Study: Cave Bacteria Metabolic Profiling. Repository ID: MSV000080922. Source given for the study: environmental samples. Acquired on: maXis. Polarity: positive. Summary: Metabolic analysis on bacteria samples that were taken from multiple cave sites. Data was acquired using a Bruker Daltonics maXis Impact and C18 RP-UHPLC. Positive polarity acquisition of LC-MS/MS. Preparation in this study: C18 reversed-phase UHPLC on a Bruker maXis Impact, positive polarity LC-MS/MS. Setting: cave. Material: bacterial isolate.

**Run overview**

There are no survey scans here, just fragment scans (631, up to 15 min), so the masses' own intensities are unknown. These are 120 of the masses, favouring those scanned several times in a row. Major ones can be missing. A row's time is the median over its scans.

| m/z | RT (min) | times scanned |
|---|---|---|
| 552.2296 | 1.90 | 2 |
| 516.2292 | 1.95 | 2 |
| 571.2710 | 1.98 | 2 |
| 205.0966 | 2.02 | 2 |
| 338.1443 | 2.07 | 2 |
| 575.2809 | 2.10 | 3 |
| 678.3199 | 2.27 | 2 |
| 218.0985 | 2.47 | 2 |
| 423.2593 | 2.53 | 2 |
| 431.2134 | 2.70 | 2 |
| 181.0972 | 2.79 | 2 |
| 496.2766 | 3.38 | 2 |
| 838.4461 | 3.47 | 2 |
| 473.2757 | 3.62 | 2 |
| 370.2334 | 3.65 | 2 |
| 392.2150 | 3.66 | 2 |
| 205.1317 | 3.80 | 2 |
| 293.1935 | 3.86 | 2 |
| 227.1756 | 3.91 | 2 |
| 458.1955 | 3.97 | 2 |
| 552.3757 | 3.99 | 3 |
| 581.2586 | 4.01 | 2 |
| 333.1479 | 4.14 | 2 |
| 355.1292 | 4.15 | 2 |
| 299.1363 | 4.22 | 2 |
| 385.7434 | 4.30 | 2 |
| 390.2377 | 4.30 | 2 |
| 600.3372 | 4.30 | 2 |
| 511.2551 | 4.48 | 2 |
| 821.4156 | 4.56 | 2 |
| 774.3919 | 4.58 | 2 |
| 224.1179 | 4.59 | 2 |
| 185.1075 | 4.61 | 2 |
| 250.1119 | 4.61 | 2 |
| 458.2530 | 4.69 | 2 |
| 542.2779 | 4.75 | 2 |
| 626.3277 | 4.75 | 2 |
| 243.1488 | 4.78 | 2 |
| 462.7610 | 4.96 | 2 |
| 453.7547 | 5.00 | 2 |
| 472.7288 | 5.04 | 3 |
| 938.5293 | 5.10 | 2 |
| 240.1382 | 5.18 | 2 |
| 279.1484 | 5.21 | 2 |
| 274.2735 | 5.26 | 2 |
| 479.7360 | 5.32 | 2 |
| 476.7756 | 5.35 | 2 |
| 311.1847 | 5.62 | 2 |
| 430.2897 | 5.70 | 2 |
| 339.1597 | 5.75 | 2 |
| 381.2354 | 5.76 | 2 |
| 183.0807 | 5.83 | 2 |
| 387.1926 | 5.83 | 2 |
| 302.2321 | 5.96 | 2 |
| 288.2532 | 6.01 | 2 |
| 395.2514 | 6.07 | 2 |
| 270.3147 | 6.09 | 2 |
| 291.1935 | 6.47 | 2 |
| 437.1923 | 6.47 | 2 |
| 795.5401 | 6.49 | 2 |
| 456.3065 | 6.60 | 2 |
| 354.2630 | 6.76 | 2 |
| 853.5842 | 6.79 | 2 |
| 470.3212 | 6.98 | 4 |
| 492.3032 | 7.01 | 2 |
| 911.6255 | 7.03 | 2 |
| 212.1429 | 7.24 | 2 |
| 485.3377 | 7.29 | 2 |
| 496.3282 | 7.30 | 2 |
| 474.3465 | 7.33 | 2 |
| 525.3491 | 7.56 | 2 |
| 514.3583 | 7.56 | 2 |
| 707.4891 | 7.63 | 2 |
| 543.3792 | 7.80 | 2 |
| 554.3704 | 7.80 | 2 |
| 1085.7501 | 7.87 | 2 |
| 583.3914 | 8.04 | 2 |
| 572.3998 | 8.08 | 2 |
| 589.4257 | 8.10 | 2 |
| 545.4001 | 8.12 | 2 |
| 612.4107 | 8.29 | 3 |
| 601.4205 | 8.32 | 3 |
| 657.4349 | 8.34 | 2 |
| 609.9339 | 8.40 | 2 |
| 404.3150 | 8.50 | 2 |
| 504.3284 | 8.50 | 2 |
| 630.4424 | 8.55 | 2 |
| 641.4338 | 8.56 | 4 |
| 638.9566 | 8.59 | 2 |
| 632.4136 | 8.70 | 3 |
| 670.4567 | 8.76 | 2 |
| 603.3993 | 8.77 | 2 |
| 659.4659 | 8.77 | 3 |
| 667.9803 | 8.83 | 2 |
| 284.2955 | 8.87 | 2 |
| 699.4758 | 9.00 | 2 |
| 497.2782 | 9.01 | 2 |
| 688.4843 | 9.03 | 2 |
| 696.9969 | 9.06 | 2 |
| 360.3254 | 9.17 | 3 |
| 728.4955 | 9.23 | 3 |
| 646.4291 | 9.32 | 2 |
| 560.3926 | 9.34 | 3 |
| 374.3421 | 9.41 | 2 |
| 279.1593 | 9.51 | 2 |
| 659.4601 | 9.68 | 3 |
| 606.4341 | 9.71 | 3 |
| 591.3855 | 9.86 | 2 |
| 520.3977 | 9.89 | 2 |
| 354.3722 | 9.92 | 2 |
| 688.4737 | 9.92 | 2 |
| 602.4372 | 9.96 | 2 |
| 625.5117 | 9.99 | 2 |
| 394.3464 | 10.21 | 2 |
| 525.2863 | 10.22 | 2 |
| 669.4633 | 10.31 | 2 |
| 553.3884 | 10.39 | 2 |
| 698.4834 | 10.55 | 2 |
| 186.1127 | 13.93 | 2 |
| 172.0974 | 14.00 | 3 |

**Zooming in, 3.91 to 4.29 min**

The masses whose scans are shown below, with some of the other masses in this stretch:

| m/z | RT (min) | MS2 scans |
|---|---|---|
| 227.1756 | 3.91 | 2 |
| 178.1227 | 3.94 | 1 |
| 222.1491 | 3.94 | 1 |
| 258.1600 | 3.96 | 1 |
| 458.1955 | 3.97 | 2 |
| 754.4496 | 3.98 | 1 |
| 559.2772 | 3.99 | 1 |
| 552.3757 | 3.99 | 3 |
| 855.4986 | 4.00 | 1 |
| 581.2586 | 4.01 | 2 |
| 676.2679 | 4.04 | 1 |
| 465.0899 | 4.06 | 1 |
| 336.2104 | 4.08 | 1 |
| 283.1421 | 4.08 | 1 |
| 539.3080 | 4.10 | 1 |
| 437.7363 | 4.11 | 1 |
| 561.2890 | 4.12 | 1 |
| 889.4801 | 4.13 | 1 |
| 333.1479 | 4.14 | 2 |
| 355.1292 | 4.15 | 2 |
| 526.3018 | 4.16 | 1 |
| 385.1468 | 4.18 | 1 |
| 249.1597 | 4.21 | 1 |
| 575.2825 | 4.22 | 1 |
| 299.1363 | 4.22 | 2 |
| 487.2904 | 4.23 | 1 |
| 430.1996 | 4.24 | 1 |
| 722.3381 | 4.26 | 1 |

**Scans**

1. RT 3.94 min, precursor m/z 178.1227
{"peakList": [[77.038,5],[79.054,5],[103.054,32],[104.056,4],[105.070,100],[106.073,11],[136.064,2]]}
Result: Ion formula C11H16NO+; adduct and structure open. Confidence 1.00. Class: Benzene and substituted derivatives.

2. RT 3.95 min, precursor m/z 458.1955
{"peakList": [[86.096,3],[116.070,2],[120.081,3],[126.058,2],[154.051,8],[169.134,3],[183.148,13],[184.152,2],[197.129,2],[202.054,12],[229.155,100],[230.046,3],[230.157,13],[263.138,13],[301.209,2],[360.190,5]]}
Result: Assigned ions: 263.138 C14H19N2O3+, 229.155 C11H21N2O3+, 202.054 C8H12NO3S+, 183.148 C10H19N2O+. Ion formula probably C20H32N3O7S+. Confidence 0.60.

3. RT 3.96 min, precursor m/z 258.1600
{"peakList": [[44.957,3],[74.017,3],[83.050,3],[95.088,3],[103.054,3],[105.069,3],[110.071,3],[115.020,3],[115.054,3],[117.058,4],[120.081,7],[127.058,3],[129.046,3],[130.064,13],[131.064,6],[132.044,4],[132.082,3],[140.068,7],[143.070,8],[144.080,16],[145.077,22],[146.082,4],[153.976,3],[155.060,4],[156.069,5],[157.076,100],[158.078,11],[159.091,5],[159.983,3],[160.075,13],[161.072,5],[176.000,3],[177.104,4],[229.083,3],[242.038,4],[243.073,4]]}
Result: Assigned product ions: 157.076 C10H9N2+, 145.077 C9H9N2+, 144.080 C10H10N+. Ion formula probably C15H20N3O+. Confidence 0.58.

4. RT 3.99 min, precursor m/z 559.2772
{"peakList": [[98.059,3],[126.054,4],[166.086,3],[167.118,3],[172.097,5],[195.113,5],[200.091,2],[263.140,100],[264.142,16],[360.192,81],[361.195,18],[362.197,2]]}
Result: Likely formula C28H38N4O8 ([M+H]+, ion C28H39N4O8+). Confidence 0.99.
Candidates for C28H38N4O8 [M+H]+, with the chance of each:
  CC(C)C(NC(=O)CCC(=O)O)C(=O)N1CCCC1C(=O)N1CCCC1C(=O)NC(Cc1ccccc1)C(=O)O (in silico): 0.14
  not listed: 0.86

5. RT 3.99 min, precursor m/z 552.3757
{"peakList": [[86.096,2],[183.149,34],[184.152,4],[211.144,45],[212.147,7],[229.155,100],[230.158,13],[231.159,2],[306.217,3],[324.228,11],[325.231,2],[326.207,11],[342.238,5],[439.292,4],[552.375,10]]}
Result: Peaks explained: 229.155 C11H21N2O3+, 211.144 C11H19N2O2+, 183.149 C10H19N2O+. Likely formula C28H49N5O6 ([M+H]+, ion C28H50N5O6+). Confidence 0.97. Class: Carboxylic acids and derivatives.
Candidates for C28H49N5O6 [M+H]+, with the chance of each:
  CC(C)CC(N)C(=O)N1CCCC1C(=O)NC(CC(C)C)C(=O)N1CCCC1C(=O)NC(CC(C)C)C(=O)O: 0.33
  CCC(C)C(N)C(=O)N1CCCC1C(=O)NC(C(=O)N1CCCC1C(=O)NC(C(=O)O)C(C)CC)C(C)CC (in silico): 0.10
  not listed: 0.57

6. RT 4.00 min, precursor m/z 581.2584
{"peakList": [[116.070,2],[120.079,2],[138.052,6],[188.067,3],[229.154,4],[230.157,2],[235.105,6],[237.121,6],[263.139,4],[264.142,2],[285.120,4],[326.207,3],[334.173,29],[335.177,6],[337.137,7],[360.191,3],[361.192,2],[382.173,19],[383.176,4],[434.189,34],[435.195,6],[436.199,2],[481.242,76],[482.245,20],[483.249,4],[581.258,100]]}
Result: Elutes with scan 4, and the two masses fit one molecule, C28H38N4O8, as [M+H]+ there and [M+Na]+ here. So this ion is probably C28H38N4NaO8+.

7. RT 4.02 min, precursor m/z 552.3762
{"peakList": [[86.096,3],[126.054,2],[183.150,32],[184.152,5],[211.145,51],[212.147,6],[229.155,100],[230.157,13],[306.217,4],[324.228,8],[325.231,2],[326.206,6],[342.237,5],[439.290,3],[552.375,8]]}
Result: Likely formula C28H49N5O6 ([M+H]+, ion C28H50N5O6+). Confidence 0.98. Class: Carboxylic acids and derivatives.
Candidates for C28H49N5O6 [M+H]+, with the chance of each:
  CC(C)CC(N)C(=O)N1CCCC1C(=O)NC(CC(C)C)C(=O)N1CCCC1C(=O)NC(CC(C)C)C(=O)O: 0.33
  CCC(C)C(N)C(=O)N1CCCC1C(=O)NC(C(=O)N1CCCC1C(=O)NC(C(=O)O)C(C)CC)C(C)CC (in silico): 0.10
  not listed: 0.57

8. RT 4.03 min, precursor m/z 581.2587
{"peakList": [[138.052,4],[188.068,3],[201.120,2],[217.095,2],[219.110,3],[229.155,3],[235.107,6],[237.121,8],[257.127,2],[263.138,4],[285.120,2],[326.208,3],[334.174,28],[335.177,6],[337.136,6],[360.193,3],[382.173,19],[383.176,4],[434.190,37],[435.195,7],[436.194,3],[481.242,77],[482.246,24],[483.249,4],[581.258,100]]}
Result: Appears at about the same time as scan 4, and together they fit one molecule, C28H38N4O8, as [M+H]+ there and [M+Na]+ here. That would make the ion C28H38N4NaO8+.

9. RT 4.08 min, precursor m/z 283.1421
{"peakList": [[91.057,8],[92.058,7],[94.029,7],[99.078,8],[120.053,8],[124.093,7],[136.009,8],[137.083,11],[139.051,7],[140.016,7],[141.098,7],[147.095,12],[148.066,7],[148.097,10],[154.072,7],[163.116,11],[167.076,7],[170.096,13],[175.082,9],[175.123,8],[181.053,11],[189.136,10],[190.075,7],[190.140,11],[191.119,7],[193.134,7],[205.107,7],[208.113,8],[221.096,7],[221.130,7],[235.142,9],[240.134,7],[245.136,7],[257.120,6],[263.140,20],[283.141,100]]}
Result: Losses from the precursor: HNCO to 240.134. Ion formula probably C15H20N2NaO2+. This ion alone may not settle the call.

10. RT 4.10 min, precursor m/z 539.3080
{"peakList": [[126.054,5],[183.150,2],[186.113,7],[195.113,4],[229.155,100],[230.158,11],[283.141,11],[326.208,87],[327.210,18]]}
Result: Assigned product ions: 229.155 C11H21N2O3+, 186.113 C9H16NO3+, 126.054 C6H8NO2+. Likely formula C26H42N4O8 ([M+H]+, ion C26H43N4O8+). Confidence 0.98. Class: Polypeptides.

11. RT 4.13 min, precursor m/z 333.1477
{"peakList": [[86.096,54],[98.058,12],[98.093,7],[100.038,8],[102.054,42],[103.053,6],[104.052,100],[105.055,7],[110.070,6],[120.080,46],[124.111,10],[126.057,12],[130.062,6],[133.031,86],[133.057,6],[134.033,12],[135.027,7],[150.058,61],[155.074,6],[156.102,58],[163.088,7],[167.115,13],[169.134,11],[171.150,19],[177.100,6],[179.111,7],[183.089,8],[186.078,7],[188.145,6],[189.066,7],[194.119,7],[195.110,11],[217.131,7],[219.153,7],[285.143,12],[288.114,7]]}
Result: Assigned ions: 150.058 C5H12NO2S+, 133.031 C5H9O2S+, 104.052 C4H10NS+. Likely formula C14H24N2O5S ([M+H]+, ion C14H25N2O5S+). Confidence 0.94. Class: Carboxylic acids and derivatives.

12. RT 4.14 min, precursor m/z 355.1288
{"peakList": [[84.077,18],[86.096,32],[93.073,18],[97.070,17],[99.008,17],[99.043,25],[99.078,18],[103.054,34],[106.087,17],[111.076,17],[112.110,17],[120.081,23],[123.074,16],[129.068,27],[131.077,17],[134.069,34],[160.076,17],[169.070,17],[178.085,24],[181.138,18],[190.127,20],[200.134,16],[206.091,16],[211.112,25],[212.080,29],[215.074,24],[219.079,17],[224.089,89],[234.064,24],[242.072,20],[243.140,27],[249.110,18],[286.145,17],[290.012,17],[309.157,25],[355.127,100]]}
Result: Elutes with scan 11, and together they fit one molecule, C14H24N2O5S, as [M+H]+ there and [M+Na]+ here. So this ion is probably C14H24N2NaO5S+.

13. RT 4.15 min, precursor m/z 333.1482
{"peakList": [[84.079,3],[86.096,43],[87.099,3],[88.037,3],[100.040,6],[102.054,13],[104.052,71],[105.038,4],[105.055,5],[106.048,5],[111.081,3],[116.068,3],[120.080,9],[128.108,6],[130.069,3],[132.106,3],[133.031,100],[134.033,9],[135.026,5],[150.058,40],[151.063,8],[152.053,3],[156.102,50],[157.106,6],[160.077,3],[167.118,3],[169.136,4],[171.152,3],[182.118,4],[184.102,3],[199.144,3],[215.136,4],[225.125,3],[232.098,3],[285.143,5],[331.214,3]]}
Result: Likely formula C14H24N2O5S ([M+H]+, ion C14H25N2O5S+). Confidence 0.95. Class: Carboxylic acids and derivatives.

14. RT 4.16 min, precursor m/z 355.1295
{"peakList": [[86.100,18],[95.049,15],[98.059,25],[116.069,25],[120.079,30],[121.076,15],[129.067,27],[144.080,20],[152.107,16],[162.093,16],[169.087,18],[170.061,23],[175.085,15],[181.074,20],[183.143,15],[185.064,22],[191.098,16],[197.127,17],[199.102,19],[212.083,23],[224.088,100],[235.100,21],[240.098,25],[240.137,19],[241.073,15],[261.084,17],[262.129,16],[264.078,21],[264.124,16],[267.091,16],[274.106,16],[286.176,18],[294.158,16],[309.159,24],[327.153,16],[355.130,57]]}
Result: Elutes with scan 11, and the two masses fit one molecule, C14H24N2O5S, as [M+H]+ there and [M+Na]+ here. So this ion is probably C14H24N2NaO5S+.

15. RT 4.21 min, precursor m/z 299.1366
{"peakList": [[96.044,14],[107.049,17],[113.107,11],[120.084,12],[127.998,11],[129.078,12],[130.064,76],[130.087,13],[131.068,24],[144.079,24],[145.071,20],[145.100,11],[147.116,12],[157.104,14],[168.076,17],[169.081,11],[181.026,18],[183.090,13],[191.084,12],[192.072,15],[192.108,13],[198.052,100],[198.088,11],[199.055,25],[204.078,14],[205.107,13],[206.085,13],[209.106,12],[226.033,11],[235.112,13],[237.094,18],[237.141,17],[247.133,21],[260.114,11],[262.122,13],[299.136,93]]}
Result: Ion formula probably C15H20N2NaO3+. This ion alone may not settle the call. Confidence 0.77.

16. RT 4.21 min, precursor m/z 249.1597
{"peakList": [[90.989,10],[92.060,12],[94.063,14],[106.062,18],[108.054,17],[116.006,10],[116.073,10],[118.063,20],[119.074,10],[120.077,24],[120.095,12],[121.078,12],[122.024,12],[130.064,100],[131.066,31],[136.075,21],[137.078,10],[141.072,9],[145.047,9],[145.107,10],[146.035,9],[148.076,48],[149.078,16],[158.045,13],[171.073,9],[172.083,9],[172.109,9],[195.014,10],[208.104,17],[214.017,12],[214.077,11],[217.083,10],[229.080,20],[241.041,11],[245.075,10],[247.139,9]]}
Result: Ion formula probably C14H21N2O2+. Some main peaks are unassigned, so the spectrum may be mixed.

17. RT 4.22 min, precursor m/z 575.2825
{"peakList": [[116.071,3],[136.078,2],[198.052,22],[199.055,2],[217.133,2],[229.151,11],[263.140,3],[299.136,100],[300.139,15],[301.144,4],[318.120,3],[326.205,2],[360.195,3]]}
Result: Ion formula probably C30H40N4NaO6+. This ion alone may not settle the call. Confidence 0.75.

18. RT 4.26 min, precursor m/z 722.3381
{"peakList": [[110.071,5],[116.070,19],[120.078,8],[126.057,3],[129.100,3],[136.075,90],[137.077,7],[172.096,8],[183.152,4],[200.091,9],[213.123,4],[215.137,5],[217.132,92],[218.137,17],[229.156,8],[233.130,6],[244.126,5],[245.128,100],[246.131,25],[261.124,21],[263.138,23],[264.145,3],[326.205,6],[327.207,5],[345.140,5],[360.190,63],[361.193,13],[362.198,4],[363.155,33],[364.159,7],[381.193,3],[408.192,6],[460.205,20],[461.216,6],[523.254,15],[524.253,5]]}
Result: Fragments: 261.124 C14H17N2O3+, 245.128 C14H17N2O2+, 136.075 C8H10NO+, 116.070 C5H10NO2+. Likely formula C37H47N5O10 ([M+H]+, ion C37H48N5O10+). Confidence 0.96.

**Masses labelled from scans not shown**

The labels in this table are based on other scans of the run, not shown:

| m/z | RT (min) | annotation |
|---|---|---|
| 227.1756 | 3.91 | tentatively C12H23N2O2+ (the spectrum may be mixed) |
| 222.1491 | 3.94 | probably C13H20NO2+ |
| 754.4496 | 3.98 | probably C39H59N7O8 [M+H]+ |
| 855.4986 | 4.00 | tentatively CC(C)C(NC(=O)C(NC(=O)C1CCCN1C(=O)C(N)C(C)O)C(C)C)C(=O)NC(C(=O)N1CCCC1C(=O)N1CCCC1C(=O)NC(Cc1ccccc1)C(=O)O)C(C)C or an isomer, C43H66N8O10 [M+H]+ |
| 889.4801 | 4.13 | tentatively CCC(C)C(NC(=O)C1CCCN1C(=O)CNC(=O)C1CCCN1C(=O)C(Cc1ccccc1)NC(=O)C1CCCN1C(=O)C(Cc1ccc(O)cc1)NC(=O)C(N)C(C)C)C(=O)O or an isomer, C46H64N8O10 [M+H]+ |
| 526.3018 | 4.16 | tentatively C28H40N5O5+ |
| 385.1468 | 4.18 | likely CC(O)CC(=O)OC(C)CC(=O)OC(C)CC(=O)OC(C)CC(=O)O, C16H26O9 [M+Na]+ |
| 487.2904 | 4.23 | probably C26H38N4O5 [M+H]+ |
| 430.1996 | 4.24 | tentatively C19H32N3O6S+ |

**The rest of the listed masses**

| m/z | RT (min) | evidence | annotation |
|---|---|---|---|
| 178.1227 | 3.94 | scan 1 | C11H16NO+ |
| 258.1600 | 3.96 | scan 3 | tentatively C15H20N3O+ |
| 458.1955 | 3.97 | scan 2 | tentatively C20H32N3O7S+ |
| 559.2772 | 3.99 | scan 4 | probably C28H38N4O8 [M+H]+ |
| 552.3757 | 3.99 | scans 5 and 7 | probably C28H49N5O6 [M+H]+ |
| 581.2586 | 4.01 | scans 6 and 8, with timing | probably [M+Na]+ of the molecule that gives 559.2772 (C28H38N4O8) |
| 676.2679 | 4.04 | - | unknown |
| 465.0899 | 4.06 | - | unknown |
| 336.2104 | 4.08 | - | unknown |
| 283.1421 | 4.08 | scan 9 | tentatively C15H20N2NaO2+ |
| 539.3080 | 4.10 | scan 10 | probably C26H42N4O8 [M+H]+ |
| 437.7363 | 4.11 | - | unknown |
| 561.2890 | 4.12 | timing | probably [M+Na]+ of the molecule that gives 539.3080 (C26H42N4O8) |
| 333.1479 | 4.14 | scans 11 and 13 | probably C14H24N2O5S [M+H]+ |
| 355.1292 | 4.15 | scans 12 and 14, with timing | probably [M+Na]+ of the molecule that gives 333.1479 (C14H24N2O5S) |
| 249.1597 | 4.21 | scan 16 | tentatively C14H21N2O2+ (the spectrum may be mixed) |
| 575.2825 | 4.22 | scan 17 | tentatively C30H40N4NaO6+ |
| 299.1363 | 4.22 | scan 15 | tentatively C15H20N2NaO3+ |
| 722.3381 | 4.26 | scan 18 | probably C37H47N5O10 [M+H]+ |

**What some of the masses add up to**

- At 3.99 min, 2 masses probably come from one molecule, C28H38N4O8: 559.2772 [M+H]+ and 581.2586 [M+Na]+.
- At 4.10 min, 2 masses probably come from one molecule, C26H42N4O8: 539.3080 [M+H]+ and 561.2890 [M+Na]+.
- At 4.14 min, 2 masses probably come from one molecule, C14H24N2O5S: 333.1479 [M+H]+ and 355.1292 [M+Na]+.